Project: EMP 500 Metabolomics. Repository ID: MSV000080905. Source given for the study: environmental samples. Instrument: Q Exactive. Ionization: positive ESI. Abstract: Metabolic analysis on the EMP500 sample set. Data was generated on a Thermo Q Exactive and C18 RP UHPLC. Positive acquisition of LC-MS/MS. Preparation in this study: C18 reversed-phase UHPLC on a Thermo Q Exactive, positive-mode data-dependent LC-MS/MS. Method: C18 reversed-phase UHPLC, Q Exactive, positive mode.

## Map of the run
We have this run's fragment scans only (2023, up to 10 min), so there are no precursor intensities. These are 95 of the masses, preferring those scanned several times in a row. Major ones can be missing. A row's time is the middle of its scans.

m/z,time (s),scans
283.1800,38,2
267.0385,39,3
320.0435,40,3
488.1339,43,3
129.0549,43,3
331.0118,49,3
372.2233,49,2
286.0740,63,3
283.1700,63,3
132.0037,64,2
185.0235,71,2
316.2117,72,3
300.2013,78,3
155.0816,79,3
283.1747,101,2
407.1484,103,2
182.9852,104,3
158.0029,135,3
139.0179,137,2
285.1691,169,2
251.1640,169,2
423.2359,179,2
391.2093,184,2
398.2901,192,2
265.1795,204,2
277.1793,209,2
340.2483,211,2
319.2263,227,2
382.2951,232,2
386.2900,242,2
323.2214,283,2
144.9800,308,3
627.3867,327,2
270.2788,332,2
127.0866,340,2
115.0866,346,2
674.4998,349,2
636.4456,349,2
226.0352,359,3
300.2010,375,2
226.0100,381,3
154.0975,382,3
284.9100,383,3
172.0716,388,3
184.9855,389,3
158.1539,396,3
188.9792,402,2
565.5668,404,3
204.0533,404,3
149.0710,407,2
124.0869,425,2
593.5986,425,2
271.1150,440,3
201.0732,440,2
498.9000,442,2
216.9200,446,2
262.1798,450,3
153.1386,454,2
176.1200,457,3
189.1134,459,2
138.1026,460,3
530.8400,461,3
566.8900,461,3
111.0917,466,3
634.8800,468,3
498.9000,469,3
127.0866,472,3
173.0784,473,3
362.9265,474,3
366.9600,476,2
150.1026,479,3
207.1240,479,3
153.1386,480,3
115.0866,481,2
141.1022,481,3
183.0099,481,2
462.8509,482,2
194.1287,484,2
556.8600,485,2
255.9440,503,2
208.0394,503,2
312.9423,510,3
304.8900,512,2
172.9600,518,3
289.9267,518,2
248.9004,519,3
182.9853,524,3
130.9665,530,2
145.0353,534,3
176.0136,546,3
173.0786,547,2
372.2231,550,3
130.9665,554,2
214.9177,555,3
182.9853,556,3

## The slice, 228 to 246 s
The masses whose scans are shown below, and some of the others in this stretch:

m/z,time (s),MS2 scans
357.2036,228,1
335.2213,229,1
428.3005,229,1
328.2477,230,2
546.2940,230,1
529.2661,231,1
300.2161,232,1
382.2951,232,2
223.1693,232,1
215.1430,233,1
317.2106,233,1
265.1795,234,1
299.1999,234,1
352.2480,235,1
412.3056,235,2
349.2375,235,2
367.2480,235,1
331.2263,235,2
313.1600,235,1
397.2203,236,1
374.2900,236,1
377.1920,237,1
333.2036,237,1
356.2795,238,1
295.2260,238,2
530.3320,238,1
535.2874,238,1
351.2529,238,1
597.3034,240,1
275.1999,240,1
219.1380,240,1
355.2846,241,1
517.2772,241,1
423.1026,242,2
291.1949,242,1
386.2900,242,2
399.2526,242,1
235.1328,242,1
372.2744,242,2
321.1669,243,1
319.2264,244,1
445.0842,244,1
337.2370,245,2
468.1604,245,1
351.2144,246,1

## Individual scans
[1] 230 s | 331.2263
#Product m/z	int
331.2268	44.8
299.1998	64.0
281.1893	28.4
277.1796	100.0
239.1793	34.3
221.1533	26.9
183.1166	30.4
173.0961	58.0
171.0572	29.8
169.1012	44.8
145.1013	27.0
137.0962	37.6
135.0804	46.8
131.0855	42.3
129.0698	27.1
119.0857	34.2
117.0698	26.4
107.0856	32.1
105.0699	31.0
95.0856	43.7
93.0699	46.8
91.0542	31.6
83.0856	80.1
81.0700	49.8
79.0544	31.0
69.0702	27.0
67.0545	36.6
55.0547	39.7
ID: Likely formula C21H30O3 ([M+H]+, ion C21H31O3+).
Fragment ions:
  55.0547 C4H7+
  67.0545 C5H7+
  69.0702 C5H9+
  79.0544 C6H7+
  81.0700 C6H9+
  83.0856 C6H11+
  91.0542 C7H7+
  93.0699 C7H9+
  95.0856 C7H11+
  105.0699 C8H9+
  107.0856 C8H11+
  117.0698 C9H9+
  119.0857 C9H11+
  129.0698 C10H9+
  131.0855 C10H11+
  135.0804 C9H11O+ (C12H20O2 lost)
  137.0962 C9H13O+ (C12H18O2 lost)
  145.1013 C11H13+ (C10H18O3 lost)
  169.1012 C13H13+ (C8H18O3 lost)
  173.0961 C12H13O+ (C9H18O2 lost)
  183.1166 C14H15+ (C7H16O3 lost)
  221.1533 C14H21O2+ (C7H10O lost)
  239.1793 C18H23+ (C3H8O3 lost)
  277.1796 C17H25O3+ (C4H6 lost)
  281.1893 C20H25O+
  299.1998 C20H27O2+ (CH4O lost)
  331.2268 C21H31O3+ precursor

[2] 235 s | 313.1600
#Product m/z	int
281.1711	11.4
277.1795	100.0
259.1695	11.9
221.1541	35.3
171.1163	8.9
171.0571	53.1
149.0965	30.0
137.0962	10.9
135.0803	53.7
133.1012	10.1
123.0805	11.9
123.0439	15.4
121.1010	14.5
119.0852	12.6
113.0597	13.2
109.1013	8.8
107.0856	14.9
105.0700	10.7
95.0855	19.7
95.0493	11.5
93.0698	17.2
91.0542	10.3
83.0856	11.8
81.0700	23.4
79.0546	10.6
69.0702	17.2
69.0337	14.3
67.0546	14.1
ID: Small ions: 171.1163 C13H15+, 133.1012 C10H13+, 121.1010 C9H13+, 119.0852 C9H11+, 109.1013 C8H13+, 107.0856 C8H11+, 105.0700 C8H9+, 95.0855 C7H11+, 93.0698 C7H9+, 91.0542 C7H7+, 83.0856 C6H11+, 81.0700 C6H9+, 79.0546 C6H7+, 69.0702 C5H9+, 67.0546 C5H7+.

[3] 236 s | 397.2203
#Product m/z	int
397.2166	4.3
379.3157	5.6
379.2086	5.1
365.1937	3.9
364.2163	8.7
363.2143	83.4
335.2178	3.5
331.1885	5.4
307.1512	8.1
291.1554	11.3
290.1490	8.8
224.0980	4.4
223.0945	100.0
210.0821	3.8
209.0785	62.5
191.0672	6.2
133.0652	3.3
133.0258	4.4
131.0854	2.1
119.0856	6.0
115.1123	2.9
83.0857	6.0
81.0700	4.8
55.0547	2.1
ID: Small ions: 119.0856 C9H11+, 83.0857 C6H11+. Candidate ion formulas, none certain: C19H34NaO7+, score 0.23.

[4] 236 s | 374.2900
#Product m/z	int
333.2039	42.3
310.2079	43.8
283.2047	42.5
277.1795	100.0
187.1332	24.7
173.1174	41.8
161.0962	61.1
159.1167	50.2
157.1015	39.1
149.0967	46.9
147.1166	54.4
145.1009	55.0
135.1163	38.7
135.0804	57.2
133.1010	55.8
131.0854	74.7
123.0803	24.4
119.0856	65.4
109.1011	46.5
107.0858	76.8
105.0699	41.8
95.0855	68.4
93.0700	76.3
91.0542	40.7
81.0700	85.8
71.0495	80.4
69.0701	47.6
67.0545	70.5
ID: Likely formula C20H36O5 ([M+NH4]+, ion C20H40NO5+).
Fragment ions:
  67.0545 C5H7+
  69.0701 C5H9+
  71.0495 C4H7O+
  81.0700 C6H9+
  91.0542 C7H7+
  93.0700 C7H9+
  95.0855 C7H11+
  105.0699 C8H9+
  107.0858 C8H11+
  109.1011 C8H13+
  119.0856 C9H11+
  123.0803 C8H11O+
  131.0854 C10H11+
  133.1010 C10H13+
  135.0804 C9H11O+
  135.1163 C10H15+
  145.1009 C11H13+
  147.1166 C11H15+
  149.0967 C10H13O+
  157.1015 C12H13+
  159.1167 C12H15+
  161.0962 C11H13O+
  173.1174 C9H17O3+
  187.1332 C10H19O3+ (C10H21NO2 lost)

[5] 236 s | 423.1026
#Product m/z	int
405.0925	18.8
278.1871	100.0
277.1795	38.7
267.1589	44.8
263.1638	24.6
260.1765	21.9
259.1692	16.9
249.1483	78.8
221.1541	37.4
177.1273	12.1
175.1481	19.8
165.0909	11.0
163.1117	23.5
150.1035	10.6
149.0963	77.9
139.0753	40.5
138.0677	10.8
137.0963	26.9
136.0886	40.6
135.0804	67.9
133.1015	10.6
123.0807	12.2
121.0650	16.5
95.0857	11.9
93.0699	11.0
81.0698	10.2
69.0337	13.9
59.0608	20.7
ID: Losses from the precursor: H2O to 405.0925. Small ions: 133.1015 C10H13+, 95.0857 C7H11+, 93.0699 C7H9+, 81.0698 C6H9+, 59.0608 C2H7N2+.

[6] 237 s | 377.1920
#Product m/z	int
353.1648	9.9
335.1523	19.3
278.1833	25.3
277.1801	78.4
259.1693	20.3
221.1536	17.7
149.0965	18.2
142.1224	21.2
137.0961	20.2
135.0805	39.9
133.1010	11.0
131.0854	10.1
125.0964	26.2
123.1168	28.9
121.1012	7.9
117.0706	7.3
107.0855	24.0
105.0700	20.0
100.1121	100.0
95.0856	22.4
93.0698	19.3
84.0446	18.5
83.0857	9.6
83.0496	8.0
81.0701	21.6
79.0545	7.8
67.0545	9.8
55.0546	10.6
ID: Tentative composition C19H30NaO6+. This ion alone may not settle the call.
Fragment ions:
  55.0546 C4H7+
  67.0545 C5H7+
  79.0545 C6H7+
  81.0701 C6H9+
  83.0496 C5H7O+
  83.0857 C6H11+
  93.0698 C7H9+
  95.0856 C7H11+
  105.0700 C8H9+
  107.0855 C8H11+
  117.0706 C9H9+
  121.1012 C9H13+
  123.1168 C9H15+
  125.0964 C8H13O+
  131.0854 C10H11+
  133.1010 C10H13+
  135.0805 C9H11O+
  137.0961 C9H13O+
  149.0965 C10H13O+
  221.1536 C14H21O2+ (C5H9NaO4 lost)
  259.1693 C17H23O2+
  277.1801 C17H25O3+ (C2H5NaO3 lost)

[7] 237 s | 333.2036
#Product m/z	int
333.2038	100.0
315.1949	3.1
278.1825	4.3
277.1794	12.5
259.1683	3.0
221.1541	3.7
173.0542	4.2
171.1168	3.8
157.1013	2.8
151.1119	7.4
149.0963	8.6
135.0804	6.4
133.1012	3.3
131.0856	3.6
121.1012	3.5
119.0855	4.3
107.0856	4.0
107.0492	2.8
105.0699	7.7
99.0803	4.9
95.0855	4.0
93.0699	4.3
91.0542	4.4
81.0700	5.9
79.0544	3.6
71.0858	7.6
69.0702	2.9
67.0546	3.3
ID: Tentative composition C20H29O4+. A better scan would help confirm this.
Fragment ions:
  67.0546 C5H7+
  69.0702 C5H9+
  71.0858 C5H11+
  79.0544 C6H7+
  81.0700 C6H9+
  91.0542 C7H7+
  93.0699 C7H9+
  95.0855 C7H11+
  99.0803 C6H11O+
  105.0699 C8H9+
  107.0492 C7H7O+
  107.0856 C8H11+
  119.0855 C9H11+
  121.1012 C9H13+
  131.0856 C10H11+
  133.1012 C10H13+
  135.0804 C9H11O+ (C11H18O3 lost)
  149.0963 C10H13O+ (C10H16O3 lost)
  151.1119 C10H15O+ (C10H14O3 lost)
  157.1013 C12H13+ (C8H16O4 lost)
  171.1168 C13H15+ (C7H14O4 lost)
  221.1541 C14H21O2+ (C6H8O2 lost)
  259.1683 C17H23O2+ (C3H6O2 lost)
  277.1794 C17H25O3+ (C3H4O lost)
  315.1949 C20H27O3+ (H2O lost)
  333.2038 C20H29O4+ precursor

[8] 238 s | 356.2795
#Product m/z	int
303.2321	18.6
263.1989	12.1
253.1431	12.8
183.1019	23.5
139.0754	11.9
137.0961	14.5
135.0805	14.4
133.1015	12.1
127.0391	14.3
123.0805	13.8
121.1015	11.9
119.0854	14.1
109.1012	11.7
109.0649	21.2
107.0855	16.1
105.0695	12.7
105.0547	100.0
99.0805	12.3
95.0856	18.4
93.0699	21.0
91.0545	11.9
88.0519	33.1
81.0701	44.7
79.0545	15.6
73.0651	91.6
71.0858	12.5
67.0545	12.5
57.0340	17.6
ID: Tentative composition C20H38NO4+.
Fragment ions:
  57.0340 C3H5O+
  67.0545 C5H7+
  71.0858 C5H11+
  73.0651 C4H9O+
  79.0545 C6H7+
  81.0701 C6H9+
  91.0545 C7H7+
  93.0699 C7H9+
  95.0856 C7H11+
  99.0805 C6H11O+
  105.0547 C4H9O3+
  105.0695 C8H9+
  107.0855 C8H11+
  109.0649 C7H9O+
  109.1012 C8H13+
  119.0854 C9H11+
  121.1015 C9H13+
  123.0805 C8H11O+
  127.0391 C6H7O3+
  133.1015 C10H13+
  135.0805 C9H11O+
  137.0961 C9H13O+
  139.0754 C8H11O2+
  183.1019 C10H15O3+ (C10H23NO lost)
  303.2321 C20H31O2+ (2 H2O + NH3 lost)

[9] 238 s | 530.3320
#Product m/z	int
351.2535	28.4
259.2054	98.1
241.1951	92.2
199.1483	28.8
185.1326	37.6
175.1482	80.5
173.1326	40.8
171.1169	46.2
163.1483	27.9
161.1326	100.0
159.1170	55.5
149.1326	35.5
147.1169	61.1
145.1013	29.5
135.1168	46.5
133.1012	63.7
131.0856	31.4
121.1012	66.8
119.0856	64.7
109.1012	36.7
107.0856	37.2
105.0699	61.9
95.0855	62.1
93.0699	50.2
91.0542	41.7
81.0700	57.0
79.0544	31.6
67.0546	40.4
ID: Likely formula C27H44O9 ([M+NH4]+, ion C27H48NO9+).
Fragment ions:
  67.0546 C5H7+
  79.0544 C6H7+
  81.0700 C6H9+
  91.0542 C7H7+
  93.0699 C7H9+
  95.0855 C7H11+
  105.0699 C8H9+
  107.0856 C8H11+
  109.1012 C8H13+
  119.0856 C9H11+
  121.1012 C9H13+
  131.0856 C10H11+
  133.1012 C10H13+
  135.1168 C10H15+
  145.1013 C11H13+
  147.1169 C11H15+
  149.1326 C11H17+
  159.1170 C12H15+
  161.1326 C12H17+
  163.1483 C12H19+
  171.1169 C13H15+
  173.1326 C13H17+
  175.1482 C13H19+
  185.1326 C14H17+
  199.1483 C15H19+
  241.1951 C18H25+
  259.2054 C18H27O+
  351.2535 C21H35O4+ (C6H13NO5 lost)

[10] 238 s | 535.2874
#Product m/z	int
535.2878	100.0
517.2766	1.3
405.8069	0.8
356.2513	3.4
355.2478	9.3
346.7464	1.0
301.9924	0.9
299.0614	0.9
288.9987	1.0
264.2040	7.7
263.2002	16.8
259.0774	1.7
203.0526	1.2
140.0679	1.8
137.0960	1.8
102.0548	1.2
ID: Appears at about the same time as scan 9, and the two masses fit one molecule, C27H44O9, as [M+NH4]+ there and [M+Na]+ here. The ion is then C27H44NaO9+.
Fragment ions:
  137.0960 C9H13O+
  203.0526 C6H12NaO6+
  259.0774 C9H16NaO7+
  263.2002 C17H27O2+
  517.2766 C27H42NaO8+ (H2O lost)
  535.2878 C27H44NaO9+ precursor

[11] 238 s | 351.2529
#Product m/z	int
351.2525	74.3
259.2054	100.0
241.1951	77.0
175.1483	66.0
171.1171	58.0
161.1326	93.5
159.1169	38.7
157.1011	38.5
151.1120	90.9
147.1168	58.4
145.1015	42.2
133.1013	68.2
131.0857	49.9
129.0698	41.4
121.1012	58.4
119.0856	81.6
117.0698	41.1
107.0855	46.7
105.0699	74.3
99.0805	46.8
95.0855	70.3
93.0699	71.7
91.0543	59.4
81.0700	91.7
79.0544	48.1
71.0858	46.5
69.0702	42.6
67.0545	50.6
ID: Composition C21H35O4+; not identified further.
Fragment ions:
  67.0545 C5H7+
  69.0702 C5H9+
  71.0858 C5H11+
  79.0544 C6H7+
  81.0700 C6H9+
  91.0543 C7H7+
  93.0699 C7H9+
  95.0855 C7H11+
  99.0805 C6H11O+
  105.0699 C8H9+
  107.0855 C8H11+
  117.0698 C9H9+
  119.0856 C9H11+
  121.1012 C9H13+
  129.0698 C10H9+
  131.0857 C10H11+
  133.1013 C10H13+
  145.1015 C11H13+
  147.1168 C11H15+
  151.1120 C10H15O+
  157.1011 C12H13+
  159.1169 C12H15+ (C9H20O4 lost)
  161.1326 C12H17+ (C9H18O4 lost)
  171.1171 C13H15+
  175.1483 C13H19+ (C8H16O4 lost)
  241.1951 C18H25+
  259.2054 C18H27O+ (C3H8O3 lost)
  351.2525 C21H35O4+ precursor

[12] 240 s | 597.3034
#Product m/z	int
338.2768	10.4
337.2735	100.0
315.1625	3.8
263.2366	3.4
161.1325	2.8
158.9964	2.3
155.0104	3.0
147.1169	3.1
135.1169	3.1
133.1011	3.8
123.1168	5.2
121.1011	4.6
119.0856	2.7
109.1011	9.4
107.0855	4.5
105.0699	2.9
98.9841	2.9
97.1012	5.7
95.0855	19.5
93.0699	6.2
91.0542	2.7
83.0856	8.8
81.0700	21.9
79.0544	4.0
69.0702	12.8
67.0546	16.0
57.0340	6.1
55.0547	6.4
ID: A weak lead: LPI 18:2, C27H49O12P, [M+H]+.
Fragment ions:
  55.0547 C4H7+
  57.0340 C3H5O+
  67.0546 C5H7+
  69.0702 C5H9+
  79.0544 C6H7+
  81.0700 C6H9+
  83.0856 C6H11+
  93.0699 C7H9+
  95.0855 C7H11+
  97.1012 C7H13+
  107.0855 C8H11+
  109.1011 C8H13+
  121.1011 C9H13+
  123.1168 C9H15+
  337.2735 C21H37O3+

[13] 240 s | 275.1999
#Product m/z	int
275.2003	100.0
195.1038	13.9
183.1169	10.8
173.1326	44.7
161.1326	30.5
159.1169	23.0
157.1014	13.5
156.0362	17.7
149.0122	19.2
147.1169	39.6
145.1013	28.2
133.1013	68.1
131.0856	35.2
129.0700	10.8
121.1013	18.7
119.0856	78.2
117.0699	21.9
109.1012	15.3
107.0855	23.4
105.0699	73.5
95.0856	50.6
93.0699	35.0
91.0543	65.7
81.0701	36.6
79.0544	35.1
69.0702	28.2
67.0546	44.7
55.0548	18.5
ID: Composition C18H27O2+; not identified further.
Fragment ions:
  55.0548 C4H7+
  67.0546 C5H7+
  69.0702 C5H9+
  79.0544 C6H7+ (C12H20O2 lost)
  81.0701 C6H9+ (C12H18O2 lost)
  91.0543 C7H7+ (C11H20O2 lost)
  93.0699 C7H9+ (C11H18O2 lost)
  95.0856 C7H11+ (C11H16O2 lost)
  105.0699 C8H9+ (C10H18O2 lost)
  107.0855 C8H11+ (C10H16O2 lost)
  109.1012 C8H13+ (C10H14O2 lost)
  117.0699 C9H9+ (C9H18O2 lost)
  119.0856 C9H11+ (C9H16O2 lost)
  121.1013 C9H13+ (C9H14O2 lost)
  129.0700 C10H9+ (C8H18O2 lost)
  131.0856 C10H11+ (C8H16O2 lost)
  133.1013 C10H13+ (C8H14O2 lost)
  145.1013 C11H13+ (C7H14O2 lost)
  147.1169 C11H15+ (C7H12O2 lost)
  157.1014 C12H13+ (C6H14O2 lost)
  159.1169 C12H15+ (C6H12O2 lost)
  161.1326 C12H17+ (C6H10O2 lost)
  173.1326 C13H17+ (C5H10O2 lost)
  275.2003 C18H27O2+ precursor

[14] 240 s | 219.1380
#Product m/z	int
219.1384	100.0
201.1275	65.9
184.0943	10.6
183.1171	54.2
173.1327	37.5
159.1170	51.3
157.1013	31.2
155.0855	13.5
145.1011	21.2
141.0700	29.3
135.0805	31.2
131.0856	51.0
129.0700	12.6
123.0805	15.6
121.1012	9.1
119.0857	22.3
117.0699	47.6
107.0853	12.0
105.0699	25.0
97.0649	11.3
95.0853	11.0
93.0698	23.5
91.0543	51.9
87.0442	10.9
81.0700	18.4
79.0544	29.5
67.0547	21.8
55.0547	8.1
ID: Composition C14H19O2+; not identified further.
Fragment ions:
  55.0547 C4H7+ (C10H12O2 lost)
  67.0547 C5H7+ (C9H12O2 lost)
  79.0544 C6H7+ (C8H12O2 lost)
  81.0700 C6H9+ (C8H10O2 lost)
  87.0442 C4H7O2+ (C10H12 lost)
  91.0543 C7H7+ (C7H12O2 lost)
  93.0698 C7H9+ (C7H10O2 lost)
  95.0853 C7H11+ (C7H8O2 lost)
  97.0649 C6H9O+ (C8H10O lost)
  105.0699 C8H9+ (C6H10O2 lost)
  107.0853 C8H11+ (C6H8O2 lost)
  117.0699 C9H9+ (C5H10O2 lost)
  119.0857 C9H11+ (C5H8O2 lost)
  121.1012 C9H13+ (C5H6O2 lost)
  123.0805 C8H11O+ (C6H8O lost)
  129.0700 C10H9+ (C4H10O2 lost)
  131.0856 C10H11+ (C4H8O2 lost)
  135.0805 C9H11O+ (C5H8O lost)
  141.0700 C11H9+
  145.1011 C11H13+ (C3H6O2 lost)
  155.0855 C12H11+
  157.1013 C12H13+ (C2H6O2 lost)
  159.1170 C12H15+ (C2H4O2 lost)
  173.1327 C13H17+ (CH2O2 lost)
  183.1171 C14H15+ (2 H2O lost)
  201.1275 C14H17O+ (H2O lost)
  219.1384 C14H19O2+ precursor

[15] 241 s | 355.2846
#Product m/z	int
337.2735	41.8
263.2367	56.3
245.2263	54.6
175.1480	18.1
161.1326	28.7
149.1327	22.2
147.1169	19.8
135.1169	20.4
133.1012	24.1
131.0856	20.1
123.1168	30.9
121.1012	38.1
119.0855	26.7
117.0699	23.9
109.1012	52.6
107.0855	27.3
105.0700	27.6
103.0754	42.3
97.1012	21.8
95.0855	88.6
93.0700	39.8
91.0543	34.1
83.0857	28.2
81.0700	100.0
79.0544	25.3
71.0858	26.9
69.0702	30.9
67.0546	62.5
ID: Likely formula C21H38O4 ([M+H]+, ion C21H39O4+).
Fragment ions:
  67.0546 C5H7+
  69.0702 C5H9+
  71.0858 C5H11+
  79.0544 C6H7+
  81.0700 C6H9+
  83.0857 C6H11+
  91.0543 C7H7+
  93.0700 C7H9+
  95.0855 C7H11+
  97.1012 C7H13+
  103.0754 C5H11O2+
  105.0700 C8H9+
  107.0855 C8H11+
  109.1012 C8H13+
  117.0699 C9H9+
  119.0855 C9H11+
  121.1012 C9H13+
  123.1168 C9H15+
  131.0856 C10H11+
  133.1012 C10H13+
  135.1169 C10H15+
  147.1169 C11H15+
  149.1327 C11H17+
  161.1326 C12H17+
  175.1480 C13H19+
  245.2263 C18H29+
  263.2367 C18H31O+ (C3H8O3 lost)
  337.2735 C21H37O3+ (H2O lost)

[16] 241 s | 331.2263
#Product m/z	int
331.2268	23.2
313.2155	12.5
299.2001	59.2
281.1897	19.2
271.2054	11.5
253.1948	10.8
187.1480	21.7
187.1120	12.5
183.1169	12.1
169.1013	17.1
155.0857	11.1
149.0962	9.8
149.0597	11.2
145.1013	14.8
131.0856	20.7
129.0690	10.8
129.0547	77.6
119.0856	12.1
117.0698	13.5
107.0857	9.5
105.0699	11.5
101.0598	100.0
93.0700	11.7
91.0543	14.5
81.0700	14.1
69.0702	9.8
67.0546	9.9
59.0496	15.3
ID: Composition C21H31O3+; not identified further.
Fragment ions:
  59.0496 C3H7O+
  67.0546 C5H7+
  69.0702 C5H9+
  81.0700 C6H9+
  91.0543 C7H7+
  93.0700 C7H9+
  101.0598 C5H9O2+
  105.0699 C8H9+
  107.0857 C8H11+
  117.0698 C9H9+
  119.0856 C9H11+
  129.0547 C6H9O3+
  129.0690 C10H9+
  131.0856 C10H11+
  145.1013 C11H13+ (C10H18O3 lost)
  149.0597 C9H9O2+ (C12H22O lost)
  149.0962 C10H13O+ (C11H18O2 lost)
  155.0857 C12H11+ (C9H20O3 lost)
  169.1013 C13H13+ (C8H18O3 lost)
  183.1169 C14H15+ (C7H16O3 lost)
  187.1120 C13H15O+ (C8H16O2 lost)
  187.1480 C14H19+ (C7H12O3 lost)
  253.1948 C19H25+ (C2H6O3 lost)
  271.2054 C19H27O+ (C2H4O2 lost)
  281.1897 C20H25O+
  299.2001 C20H27O2+ (CH4O lost)
  313.2155 C21H29O2+ (H2O lost)
  331.2268 C21H31O3+ precursor

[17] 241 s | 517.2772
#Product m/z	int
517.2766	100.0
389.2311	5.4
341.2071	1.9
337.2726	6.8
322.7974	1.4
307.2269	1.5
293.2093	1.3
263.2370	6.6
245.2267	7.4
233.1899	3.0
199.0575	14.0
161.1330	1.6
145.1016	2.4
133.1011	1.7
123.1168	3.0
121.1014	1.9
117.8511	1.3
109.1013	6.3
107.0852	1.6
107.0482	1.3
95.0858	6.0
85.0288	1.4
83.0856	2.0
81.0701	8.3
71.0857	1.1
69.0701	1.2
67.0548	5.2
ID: Tentative composition C27H42NaO8+.
Fragment ions:
  67.0548 C5H7+
  69.0701 C5H9+
  71.0857 C5H11+
  81.0701 C6H9+
  83.0856 C6H11+
  85.0288 C4H5O2+
  95.0858 C7H11+
  107.0482 C7H7O+
  107.0852 C8H11+
  109.1013 C8H13+
  121.1014 C9H13+
  123.1168 C9H15+
  133.1011 C10H13+
  145.1016 C11H13+
  161.1330 C12H17+
  199.0575 C7H12NaO5+
  233.1899 C16H25O+
  245.2267 C18H29+
  263.2370 C18H31O+
  307.2269 C19H31O3+
  341.2071 C20H30NaO3+ (C7H12O5 lost)
  517.2766 C27H42NaO8+ precursor

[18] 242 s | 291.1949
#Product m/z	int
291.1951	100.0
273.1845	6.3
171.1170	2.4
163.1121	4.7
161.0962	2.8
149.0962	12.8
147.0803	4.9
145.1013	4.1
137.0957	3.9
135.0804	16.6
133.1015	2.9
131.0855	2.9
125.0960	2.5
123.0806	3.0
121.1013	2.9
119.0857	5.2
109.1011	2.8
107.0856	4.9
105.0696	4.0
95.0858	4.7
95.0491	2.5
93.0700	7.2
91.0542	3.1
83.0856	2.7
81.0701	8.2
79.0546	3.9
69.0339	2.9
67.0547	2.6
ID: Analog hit: FA 18:3;O | [M+H-H2O]+ | delta +13.9793 | +O -H2. Ion formula C18H27O3+. Reads as CH2 oxidized to a carbonyl. Treat the relationship as a lead only.
Fragment ions:
  67.0547 C5H7+
  69.0339 C4H5O+
  79.0546 C6H7+
  81.0701 C6H9+
  83.0856 C6H11+
  91.0542 C7H7+
  93.0700 C7H9+ (C11H18O3 lost)
  95.0491 C6H7O+ (C12H20O2 lost)
  95.0858 C7H11+ (C11H16O3 lost)
  105.0696 C8H9+ (C10H18O3 lost)
  107.0856 C8H11+ (C10H16O3 lost)
  109.1011 C8H13+ (C10H14O3 lost)
  119.0857 C9H11+ (C9H16O3 lost)
  121.1013 C9H13+ (C9H14O3 lost)
  123.0806 C8H11O+ (C10H16O2 lost)
  131.0855 C10H11+ (C8H16O3 lost)
  133.1015 C10H13+ (C8H14O3 lost)
  135.0804 C9H11O+ (C9H16O2 lost)
  137.0957 C9H13O+ (C9H14O2 lost)
  145.1013 C11H13+ (C7H14O3 lost)
  147.0803 C10H11O+ (C8H16O2 lost)
  149.0962 C10H13O+ (C8H14O2 lost)
  161.0962 C11H13O+ (C7H14O2 lost)
  163.1121 C11H15O+ (C7H12O2 lost)
  171.1170 C13H15+ (C5H12O3 lost)
  273.1845 C18H25O2+ (H2O lost)
  291.1951 C18H27O3+ precursor

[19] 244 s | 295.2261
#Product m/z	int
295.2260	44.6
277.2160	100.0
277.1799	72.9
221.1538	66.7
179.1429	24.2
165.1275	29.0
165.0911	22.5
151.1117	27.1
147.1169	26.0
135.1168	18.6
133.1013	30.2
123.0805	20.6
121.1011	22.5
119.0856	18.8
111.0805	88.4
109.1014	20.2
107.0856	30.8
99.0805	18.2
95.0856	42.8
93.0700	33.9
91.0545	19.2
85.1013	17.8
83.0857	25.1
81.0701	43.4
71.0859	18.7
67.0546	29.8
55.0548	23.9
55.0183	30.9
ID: Composition C18H31O3+; not identified further.
Fragment ions:
  55.0183 C3H3O+
  55.0548 C4H7+
  67.0546 C5H7+
  71.0859 C5H11+
  81.0701 C6H9+
  83.0857 C6H11+
  85.1013 C6H13+
  91.0545 C7H7+
  93.0700 C7H9+
  95.0856 C7H11+
  99.0805 C6H11O+ (C12H20O2 lost)
  107.0856 C8H11+ (C10H20O3 lost)
  109.1014 C8H13+ (C10H18O3 lost)
  111.0805 C7H11O+ (C11H20O2 lost)
  119.0856 C9H11+ (C9H20O3 lost)
  121.1011 C9H13+ (C9H18O3 lost)
  123.0805 C8H11O+ (C10H20O2 lost)
  133.1013 C10H13+ (C8H18O3 lost)
  135.1168 C10H15+ (C8H16O3 lost)
  147.1169 C11H15+ (C7H16O3 lost)
  151.1117 C10H15O+ (C8H16O2 lost)
  165.0911 C10H13O2+ (C8H18O lost)
  165.1275 C11H17O+ (C7H14O2 lost)
  179.1429 C12H19O+ (C6H12O2 lost)
  221.1538 C14H21O2+ (C4H10O lost)
  277.2160 C18H29O2+ (H2O lost)
  295.2260 C18H31O3+ precursor

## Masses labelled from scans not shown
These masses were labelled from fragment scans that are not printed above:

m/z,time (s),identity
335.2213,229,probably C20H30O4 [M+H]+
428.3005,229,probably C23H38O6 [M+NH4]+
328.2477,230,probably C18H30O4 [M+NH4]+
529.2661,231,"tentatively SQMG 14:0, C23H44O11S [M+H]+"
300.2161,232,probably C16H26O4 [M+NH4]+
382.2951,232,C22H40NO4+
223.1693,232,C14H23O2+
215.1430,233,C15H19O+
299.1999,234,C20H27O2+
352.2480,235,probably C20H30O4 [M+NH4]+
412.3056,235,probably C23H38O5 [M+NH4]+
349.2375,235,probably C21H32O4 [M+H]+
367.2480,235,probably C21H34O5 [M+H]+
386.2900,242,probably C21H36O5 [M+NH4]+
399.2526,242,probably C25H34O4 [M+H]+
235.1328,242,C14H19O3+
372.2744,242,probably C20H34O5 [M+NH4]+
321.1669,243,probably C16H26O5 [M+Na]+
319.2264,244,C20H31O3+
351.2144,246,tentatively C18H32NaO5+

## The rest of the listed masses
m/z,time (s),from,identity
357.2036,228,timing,probably [M+Na]+ of the molecule that gives 335.2213 (C20H30O4)
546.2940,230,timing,probably [M+NH4]+ of the molecule that gives 529.2661 (tentatively SQMG 14:0)
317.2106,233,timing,probably [M+H-H2O]+ of the molecule that gives 335.2213 (C20H30O4)
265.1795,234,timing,probably [M+H-H2O]+ of the molecule that gives 300.2161 (C16H26O4)
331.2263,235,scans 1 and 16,probably C21H30O3 [M+H]+
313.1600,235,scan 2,unknown
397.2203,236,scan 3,unknown
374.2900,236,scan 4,probably C20H36O5 [M+NH4]+
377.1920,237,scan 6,tentatively C19H30NaO6+
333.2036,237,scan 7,tentatively C20H29O4+
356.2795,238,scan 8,tentatively C20H38NO4+
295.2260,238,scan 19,C18H31O3+
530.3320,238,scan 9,probably C27H44O9 [M+NH4]+
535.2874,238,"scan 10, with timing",probably [M+Na]+ of the molecule that gives 530.3320 (C27H44O9)
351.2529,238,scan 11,C21H35O4+
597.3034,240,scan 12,"tentatively LPI 18:2, C27H49O12P [M+H]+"
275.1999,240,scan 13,C18H27O2+
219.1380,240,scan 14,C14H19O2+
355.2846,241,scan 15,probably C21H38O4 [M+H]+
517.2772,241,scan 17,tentatively C27H42NaO8+
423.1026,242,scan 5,unknown
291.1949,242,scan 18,C18H27O3+
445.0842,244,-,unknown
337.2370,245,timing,probably [M+H-H2O]+ of the molecule that gives 372.2744 (C20H34O5)
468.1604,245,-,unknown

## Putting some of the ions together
- At 229 s, 3 masses probably come from one molecule, C20H30O4: 335.2213 [M+H]+, 357.2036 [M+Na]+ and 317.2106 [M+H-H2O]+.
- At 231 s, 2 masses probably come from one molecule, tentatively SQMG 14:0 (C23H44O11S): 529.2661 [M+H]+ and 546.2940 [M+NH4]+.
- At 232 s, 2 masses probably come from one molecule, C16H26O4: 300.2161 [M+NH4]+ and 265.1795 [M+H-H2O]+.
- At 238 s, 2 masses probably come from one molecule, C27H44O9: 530.3320 [M+NH4]+ and 535.2874 [M+Na]+.
- At 242 s, 2 masses probably come from one molecule, C20H34O5: 372.2744 [M+NH4]+ and 337.2370 [M+H-H2O]+.